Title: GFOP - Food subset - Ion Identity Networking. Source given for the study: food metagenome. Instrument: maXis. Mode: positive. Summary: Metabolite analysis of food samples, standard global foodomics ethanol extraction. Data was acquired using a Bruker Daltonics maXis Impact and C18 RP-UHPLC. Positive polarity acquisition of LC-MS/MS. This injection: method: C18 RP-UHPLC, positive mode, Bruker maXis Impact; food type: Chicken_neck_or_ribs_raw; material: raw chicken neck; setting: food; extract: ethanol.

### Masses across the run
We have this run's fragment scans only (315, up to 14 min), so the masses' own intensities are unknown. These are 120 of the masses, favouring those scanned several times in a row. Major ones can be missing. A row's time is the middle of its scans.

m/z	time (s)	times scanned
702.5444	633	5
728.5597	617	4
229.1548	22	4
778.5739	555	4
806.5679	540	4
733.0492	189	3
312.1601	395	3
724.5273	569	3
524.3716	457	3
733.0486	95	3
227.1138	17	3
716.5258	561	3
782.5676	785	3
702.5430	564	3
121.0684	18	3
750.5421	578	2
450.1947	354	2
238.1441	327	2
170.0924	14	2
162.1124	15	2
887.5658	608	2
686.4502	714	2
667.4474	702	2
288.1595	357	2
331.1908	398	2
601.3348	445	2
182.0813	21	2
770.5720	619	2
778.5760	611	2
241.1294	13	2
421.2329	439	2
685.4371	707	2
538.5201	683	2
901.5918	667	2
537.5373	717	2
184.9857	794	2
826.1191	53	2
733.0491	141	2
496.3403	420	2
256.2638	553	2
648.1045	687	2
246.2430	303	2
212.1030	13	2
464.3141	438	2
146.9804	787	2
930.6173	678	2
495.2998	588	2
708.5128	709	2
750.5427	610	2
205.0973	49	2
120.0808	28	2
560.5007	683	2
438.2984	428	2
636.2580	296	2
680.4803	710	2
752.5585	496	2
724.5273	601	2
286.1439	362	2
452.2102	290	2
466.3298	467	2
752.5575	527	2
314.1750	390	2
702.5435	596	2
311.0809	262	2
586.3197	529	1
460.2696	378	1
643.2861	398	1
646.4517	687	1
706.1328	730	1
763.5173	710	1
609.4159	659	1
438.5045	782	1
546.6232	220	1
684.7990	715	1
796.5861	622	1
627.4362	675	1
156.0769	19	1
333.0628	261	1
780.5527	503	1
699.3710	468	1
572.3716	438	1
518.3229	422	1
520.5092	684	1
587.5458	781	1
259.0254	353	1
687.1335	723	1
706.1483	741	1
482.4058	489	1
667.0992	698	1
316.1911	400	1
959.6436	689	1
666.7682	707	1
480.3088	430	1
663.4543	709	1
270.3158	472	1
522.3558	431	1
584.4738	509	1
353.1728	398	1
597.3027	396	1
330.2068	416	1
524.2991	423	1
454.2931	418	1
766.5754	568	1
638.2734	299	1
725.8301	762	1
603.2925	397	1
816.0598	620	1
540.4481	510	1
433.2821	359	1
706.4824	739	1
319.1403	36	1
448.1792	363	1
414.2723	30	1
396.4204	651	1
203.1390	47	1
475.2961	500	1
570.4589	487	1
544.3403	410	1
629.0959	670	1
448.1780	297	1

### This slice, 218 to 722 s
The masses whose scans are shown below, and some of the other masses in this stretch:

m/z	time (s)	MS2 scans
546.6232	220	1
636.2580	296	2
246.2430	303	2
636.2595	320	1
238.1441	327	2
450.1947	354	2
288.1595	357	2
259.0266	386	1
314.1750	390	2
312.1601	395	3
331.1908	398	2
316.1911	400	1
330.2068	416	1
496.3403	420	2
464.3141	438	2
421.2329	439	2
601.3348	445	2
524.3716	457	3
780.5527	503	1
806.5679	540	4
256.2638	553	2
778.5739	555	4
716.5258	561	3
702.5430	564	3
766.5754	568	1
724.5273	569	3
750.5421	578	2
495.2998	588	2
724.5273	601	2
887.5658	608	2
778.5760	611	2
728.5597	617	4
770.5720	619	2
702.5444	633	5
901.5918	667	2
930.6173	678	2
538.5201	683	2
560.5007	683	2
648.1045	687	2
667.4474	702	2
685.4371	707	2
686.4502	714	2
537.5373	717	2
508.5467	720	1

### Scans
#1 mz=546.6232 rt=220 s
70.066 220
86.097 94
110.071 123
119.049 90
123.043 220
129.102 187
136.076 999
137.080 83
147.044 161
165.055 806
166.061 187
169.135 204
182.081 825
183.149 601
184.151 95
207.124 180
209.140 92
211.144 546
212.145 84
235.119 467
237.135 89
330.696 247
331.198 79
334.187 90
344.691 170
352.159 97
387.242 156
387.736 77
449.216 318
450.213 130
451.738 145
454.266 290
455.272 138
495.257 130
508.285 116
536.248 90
By mass alone: 136.076 C8H10NO+, 129.102 C6H13N2O+, 119.049 C8H7O+, 110.071 C5H8N3+, 86.097 C5H12N+. No confident formula. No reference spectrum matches.

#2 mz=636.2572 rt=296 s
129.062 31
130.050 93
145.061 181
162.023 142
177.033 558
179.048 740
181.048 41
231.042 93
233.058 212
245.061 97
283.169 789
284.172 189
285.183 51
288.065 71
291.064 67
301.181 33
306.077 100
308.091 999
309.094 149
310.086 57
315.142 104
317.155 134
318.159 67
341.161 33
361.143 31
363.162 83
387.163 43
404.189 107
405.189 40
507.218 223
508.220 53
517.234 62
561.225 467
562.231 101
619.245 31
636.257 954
Tentative composition C30H42N3O10S+. Class: Carboxylic acids and derivatives.
Peaks: 636.257 precursor | 507.218 C25H35N2O7S+ | 405.189 C26H29O2S+ | 404.189 C22H30NO4S+ | 387.163 C22H27O4S+ | 317.155 C10H25N2O9+ | 315.142 C19H23O2S+ | 308.091 C10H18N3O6S+ | 306.077 C18H12NO4+ | 291.064 C10H15N2O6S+ | 245.061 C5H13N2O9+ | 177.033 C5H9N2O3S+ | 162.023 C5H8NO3S+ | 145.061 C5H9N2O3+ | 130.050 C5H8NO3+

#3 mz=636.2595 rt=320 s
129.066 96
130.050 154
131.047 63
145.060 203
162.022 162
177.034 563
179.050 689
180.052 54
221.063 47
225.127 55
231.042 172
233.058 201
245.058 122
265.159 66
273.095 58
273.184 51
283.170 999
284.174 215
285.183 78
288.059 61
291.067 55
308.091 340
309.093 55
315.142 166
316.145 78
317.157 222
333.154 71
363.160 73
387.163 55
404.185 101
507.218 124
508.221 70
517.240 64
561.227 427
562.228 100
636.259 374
Tentative composition C30H42N3O10S+. Class: Carboxylic acids and derivatives.
Peaks: 636.259 precursor | 561.227 C28H37N2O8S+ (loss of C2H5NO2) | 508.221 C22H38NO10S+ | 507.218 C25H35N2O7S+ | 404.185 C17H30N3O6S+ | 387.163 C22H27O4S+ | 363.160 C23H23O4+ | 333.154 C15H25O8+ | 317.157 C19H25O2S+ | 315.142 C19H23O2S+ | 308.091 C10H18N3O6S+ | 288.059 C17H10N3S+ | 273.095 C16H17O2S+ | 221.063 C12H13O2S+ | 162.022 C5H8NO3S+ | 145.060 C5H9N2O3+ | 130.050 C5H8NO3+ | 129.066 C5H9N2O2+

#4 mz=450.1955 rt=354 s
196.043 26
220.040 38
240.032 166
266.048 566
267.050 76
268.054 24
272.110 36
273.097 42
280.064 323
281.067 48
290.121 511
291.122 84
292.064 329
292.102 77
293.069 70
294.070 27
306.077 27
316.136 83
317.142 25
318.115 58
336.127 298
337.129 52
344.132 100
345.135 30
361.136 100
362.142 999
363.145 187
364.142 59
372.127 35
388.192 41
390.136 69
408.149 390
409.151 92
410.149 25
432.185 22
Tentative composition C23H32NO6S+.
Peaks: 408.149 C20H26NO6S+ (loss of C3H6) | 362.142 C19H24NO4S+ (loss of C4H8O2) | 361.136 C19H23NO4S+• | 344.132 C19H22NO3S+ | 336.127 C17H22NO4S+ | 318.115 C17H20NO3S+ | 292.064 C14H14NO4S+ | 290.121 C16H20NO2S+ | 280.064 C13H14NO4S+ | 266.048 C12H12NO4S+

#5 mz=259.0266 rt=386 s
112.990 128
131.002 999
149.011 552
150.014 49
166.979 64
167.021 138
Likely metal adduct ion.

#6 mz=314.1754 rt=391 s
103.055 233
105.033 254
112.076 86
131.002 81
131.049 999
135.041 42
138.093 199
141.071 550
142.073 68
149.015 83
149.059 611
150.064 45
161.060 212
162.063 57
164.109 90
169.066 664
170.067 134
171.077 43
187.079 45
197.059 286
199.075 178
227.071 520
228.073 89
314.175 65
The ion is C19H24NO3+. Class: Benzodioxoles. This scan alone may not settle the call.
Peaks: 314.175 precursor | 227.071 C14H11O3+ (loss of C5H13N) | 199.075 C13H11O2+ | 197.059 C13H9O2+ | 161.060 C10H9O2+ | 141.071 C11H9+ | 131.049 C9H7O+ | 112.076 C6H10NO+ | 105.033 C7H5O+ | 103.055 C8H7+

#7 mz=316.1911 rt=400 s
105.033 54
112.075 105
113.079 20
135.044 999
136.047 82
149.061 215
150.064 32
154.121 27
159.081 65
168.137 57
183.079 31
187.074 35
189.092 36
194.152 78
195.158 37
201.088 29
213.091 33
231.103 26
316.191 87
Tentative composition C19H26NO3+. This spectrum alone may not be enough to confirm it.
Peaks: 316.191 precursor | 159.081 C11H11O+ | 149.061 C9H9O2+ | 135.044 C8H7O2+ | 105.033 C7H5O+

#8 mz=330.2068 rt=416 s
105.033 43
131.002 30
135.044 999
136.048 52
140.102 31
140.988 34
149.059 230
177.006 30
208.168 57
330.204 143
Tentative composition C20H28NO3+. This ion alone may not settle the call.
Peaks: 330.204 precursor | 135.044 C8H7O2+ | 105.033 C7H5O+

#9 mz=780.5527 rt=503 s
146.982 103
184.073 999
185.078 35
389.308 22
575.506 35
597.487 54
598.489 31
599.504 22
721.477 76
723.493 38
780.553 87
Tentative composition C42H80NNaO8P+. Class: Glycerophospholipids.
Peaks: 780.553 precursor | 721.477 C39H71NaO8P+ (loss of C3H9N) | 146.982 C2H5NaO4P+

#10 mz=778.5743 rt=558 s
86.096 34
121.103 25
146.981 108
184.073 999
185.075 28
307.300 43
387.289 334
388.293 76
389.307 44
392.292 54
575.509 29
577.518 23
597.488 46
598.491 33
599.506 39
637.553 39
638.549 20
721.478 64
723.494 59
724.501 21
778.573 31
Tentative composition C45H81NO7P+.
Peaks: 778.573 precursor | 392.292 C20H43NO4P+ | 389.307 C25H41O3+ | 387.289 C25H39O3+ | 307.300 C21H39O+ | 184.073 C5H15NO4P+

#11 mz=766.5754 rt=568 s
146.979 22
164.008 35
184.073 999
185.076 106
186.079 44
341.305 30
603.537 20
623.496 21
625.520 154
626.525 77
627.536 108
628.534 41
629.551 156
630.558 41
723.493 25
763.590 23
Tentative composition C44H81NO7P+. Class: Glycerophospholipids.
Peaks: 630.558 C37H77NO4P+ | 629.551 C41H73O4+ | 627.536 C41H71O4+ | 625.520 C41H69O4+ | 184.073 C5H15NO4P+

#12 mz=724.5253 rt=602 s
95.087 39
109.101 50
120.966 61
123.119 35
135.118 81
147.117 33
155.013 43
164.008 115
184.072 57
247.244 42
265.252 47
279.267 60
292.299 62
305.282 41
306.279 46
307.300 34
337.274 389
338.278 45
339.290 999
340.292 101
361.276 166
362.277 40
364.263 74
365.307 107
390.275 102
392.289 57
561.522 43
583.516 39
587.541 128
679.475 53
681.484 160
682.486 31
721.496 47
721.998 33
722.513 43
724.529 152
Tentative composition C39H76NNaO7P+. Class: Glycerophospholipids.
Peaks: 724.529 precursor | 681.484 C37H71NaO7P+ (loss of C2H5N) | 561.522 C35H70NaO3+ | 390.275 C18H42NNaO4P+ | 365.307 C26H39N+• | 364.263 C25H34NO+ | 361.276 C26H35N+• | 339.290 C21H39O3+ | 337.274 C21H37O3+ | 306.279 C20H36NO+ | 305.282 C19H38NaO+ | 279.267 C17H36NaO+ | 164.008 C2H8NNaO4P+ | 135.118 C10H15+ | 109.101 C8H13+

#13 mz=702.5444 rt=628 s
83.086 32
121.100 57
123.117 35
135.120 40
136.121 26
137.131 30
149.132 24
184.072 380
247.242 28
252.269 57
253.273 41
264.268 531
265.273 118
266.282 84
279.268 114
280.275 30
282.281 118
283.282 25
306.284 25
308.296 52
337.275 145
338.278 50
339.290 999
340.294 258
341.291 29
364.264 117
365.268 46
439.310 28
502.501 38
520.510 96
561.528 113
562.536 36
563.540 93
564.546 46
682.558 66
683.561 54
Tentative composition C39H77NO7P+. Class: Glycerophospholipids.
Peaks: 563.540 C37H71O3+ | 520.510 C34H66NO2+ | 364.264 C25H34NO+ | 339.290 C21H39O3+ | 337.275 C21H37O3+ | 308.296 C20H38NO+ | 279.268 C19H35O+ | 264.268 C18H34N+ | 252.269 C17H34N+

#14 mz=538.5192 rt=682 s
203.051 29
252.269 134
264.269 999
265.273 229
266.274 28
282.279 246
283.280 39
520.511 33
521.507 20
The fragments point to ceramide: Cer 18:1;O2/16:0, C34H67NO3, [M+H]+.
Peaks: 282.279 C18H36NO+ | 264.269 C18H34N+ | 252.269 C17H34N+

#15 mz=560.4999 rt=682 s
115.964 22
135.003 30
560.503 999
Comes out with scan 14, and together they fit one molecule, C34H67NO3, as [M+H]+ there and [M+Na]+ here. The ion is then C34H67NNaO3+.

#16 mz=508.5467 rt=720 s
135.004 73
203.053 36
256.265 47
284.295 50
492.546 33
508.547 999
Tentative composition C34H70NO+. This scan alone may not settle the call.

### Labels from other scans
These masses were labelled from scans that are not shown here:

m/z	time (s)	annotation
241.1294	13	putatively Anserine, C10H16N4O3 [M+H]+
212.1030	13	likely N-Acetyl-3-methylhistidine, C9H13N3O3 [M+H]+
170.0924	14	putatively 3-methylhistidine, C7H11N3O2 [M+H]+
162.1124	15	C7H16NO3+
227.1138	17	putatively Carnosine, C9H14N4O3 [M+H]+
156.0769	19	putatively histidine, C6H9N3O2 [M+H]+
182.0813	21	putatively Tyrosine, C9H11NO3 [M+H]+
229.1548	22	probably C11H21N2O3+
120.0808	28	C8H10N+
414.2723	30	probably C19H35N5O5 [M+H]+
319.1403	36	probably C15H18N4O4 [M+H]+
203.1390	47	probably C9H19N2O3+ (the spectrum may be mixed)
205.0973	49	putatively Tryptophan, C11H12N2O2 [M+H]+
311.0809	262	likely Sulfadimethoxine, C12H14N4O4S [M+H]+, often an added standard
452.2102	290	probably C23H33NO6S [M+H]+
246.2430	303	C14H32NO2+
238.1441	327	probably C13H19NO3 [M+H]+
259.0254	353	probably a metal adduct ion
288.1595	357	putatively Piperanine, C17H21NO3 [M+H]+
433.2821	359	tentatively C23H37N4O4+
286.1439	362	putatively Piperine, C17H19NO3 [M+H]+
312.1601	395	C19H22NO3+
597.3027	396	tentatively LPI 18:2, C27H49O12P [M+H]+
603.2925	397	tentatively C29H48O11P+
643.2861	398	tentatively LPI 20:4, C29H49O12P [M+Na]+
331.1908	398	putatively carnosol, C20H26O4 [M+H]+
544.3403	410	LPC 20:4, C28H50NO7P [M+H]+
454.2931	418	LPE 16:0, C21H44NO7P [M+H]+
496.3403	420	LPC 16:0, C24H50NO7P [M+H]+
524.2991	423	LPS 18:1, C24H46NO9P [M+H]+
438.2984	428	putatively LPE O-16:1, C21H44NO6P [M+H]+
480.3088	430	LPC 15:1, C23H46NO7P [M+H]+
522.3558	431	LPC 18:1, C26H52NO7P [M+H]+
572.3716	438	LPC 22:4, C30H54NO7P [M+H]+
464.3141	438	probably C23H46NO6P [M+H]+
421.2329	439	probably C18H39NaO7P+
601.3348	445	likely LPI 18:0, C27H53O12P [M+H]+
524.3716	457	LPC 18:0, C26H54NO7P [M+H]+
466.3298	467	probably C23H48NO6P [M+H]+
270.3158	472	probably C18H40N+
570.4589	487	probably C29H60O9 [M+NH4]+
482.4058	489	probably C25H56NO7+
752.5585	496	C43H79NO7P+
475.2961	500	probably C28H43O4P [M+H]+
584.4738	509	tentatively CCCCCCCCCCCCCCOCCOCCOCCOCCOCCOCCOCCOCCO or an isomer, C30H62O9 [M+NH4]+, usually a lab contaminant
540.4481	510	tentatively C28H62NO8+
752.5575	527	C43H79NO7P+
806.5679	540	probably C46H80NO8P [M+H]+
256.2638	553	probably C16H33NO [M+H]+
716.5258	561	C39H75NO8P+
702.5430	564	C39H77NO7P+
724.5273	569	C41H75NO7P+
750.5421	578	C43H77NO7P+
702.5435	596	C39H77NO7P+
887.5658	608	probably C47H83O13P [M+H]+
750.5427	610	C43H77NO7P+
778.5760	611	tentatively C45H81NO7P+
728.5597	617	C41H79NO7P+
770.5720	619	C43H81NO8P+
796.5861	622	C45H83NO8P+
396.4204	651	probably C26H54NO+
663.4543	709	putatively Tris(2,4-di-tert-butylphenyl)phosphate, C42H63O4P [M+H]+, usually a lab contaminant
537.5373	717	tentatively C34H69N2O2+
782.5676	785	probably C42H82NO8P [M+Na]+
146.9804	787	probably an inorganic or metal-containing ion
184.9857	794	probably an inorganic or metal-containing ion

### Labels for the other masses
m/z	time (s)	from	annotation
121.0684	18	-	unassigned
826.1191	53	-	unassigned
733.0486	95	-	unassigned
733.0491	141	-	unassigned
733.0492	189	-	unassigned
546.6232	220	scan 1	unassigned
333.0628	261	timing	probably [M+Na]+ of the molecule that gives 311.0809 (likely Sulfadimethoxine), often an added standard
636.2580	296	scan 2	tentatively C30H42N3O10S+
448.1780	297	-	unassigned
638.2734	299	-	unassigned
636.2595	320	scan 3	tentatively C30H42N3O10S+
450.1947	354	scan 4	tentatively C23H32NO6S+
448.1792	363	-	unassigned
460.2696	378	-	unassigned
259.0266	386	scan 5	probably a metal adduct ion
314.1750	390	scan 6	probably C19H24NO3+
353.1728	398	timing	probably [M+Na]+ of the molecule that gives 331.1908 (putatively carnosol)
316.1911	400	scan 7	tentatively C19H26NO3+
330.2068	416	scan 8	tentatively C20H28NO3+
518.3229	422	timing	probably [M+Na]+ of the molecule that gives 496.3403 (LPC 16:0)
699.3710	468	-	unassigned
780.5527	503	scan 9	tentatively C42H80NNaO8P+
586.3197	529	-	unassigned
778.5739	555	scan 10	tentatively C45H81NO7P+
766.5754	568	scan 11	tentatively C44H81NO7P+
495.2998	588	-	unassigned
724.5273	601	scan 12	tentatively C39H76NNaO7P+
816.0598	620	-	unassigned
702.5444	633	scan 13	tentatively C39H77NO7P+
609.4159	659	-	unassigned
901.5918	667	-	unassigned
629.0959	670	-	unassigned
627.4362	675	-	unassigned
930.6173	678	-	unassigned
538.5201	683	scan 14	Cer 18:1;O2/16:0, C34H67NO3 [M+H]+
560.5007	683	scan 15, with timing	probably [M+Na]+ of the molecule that gives 538.5201 (Cer 18:1;O2/16:0)
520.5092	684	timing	probably [M+H-H2O]+ of the molecule that gives 538.5201 (Cer 18:1;O2/16:0)
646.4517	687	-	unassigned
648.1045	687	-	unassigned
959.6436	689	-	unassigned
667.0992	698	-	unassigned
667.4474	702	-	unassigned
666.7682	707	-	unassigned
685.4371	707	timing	probably [M+Na]+ of the molecule that gives 663.4543 (putatively Tris(2,4-di-tert-butylphenyl)phosphate), usually a lab contaminant
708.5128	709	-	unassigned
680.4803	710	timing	probably [M+NH4]+ of the molecule that gives 663.4543 (putatively Tris(2,4-di-tert-butylphenyl)phosphate), usually a lab contaminant
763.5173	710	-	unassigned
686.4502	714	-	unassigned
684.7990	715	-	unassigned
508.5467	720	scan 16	tentatively C34H70NO+
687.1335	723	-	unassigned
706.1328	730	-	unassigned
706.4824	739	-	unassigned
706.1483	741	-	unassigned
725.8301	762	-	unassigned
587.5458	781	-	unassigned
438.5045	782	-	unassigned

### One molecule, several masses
- At 262 s, 2 masses probably come from one molecule, likely Sulfadimethoxine (C12H14N4O4S), often an added standard: 311.0809 [M+H]+ and 333.0628 [M+Na]+.
- At 398 s, 2 masses probably come from one molecule, putatively carnosol (C20H26O4): 331.1908 [M+H]+ and 353.1728 [M+Na]+.
- At 420 s, 2 masses probably come from one molecule, LPC 16:0 (C24H50NO7P): 496.3403 [M+H]+ and 518.3229 [M+Na]+.
- At 683 s, 3 masses probably come from one molecule, Cer 18:1;O2/16:0 (C34H67NO3): 538.5201 [M+H]+, 560.5007 [M+Na]+ and 520.5092 [M+H-H2O]+.
- At 709 s, 3 masses probably come from one molecule, putatively Tris(2,4-di-tert-butylphenyl)phosphate (C42H63O4P), usually a lab contaminant: 663.4543 [M+H]+, 685.4371 [M+Na]+ and 680.4803 [M+NH4]+.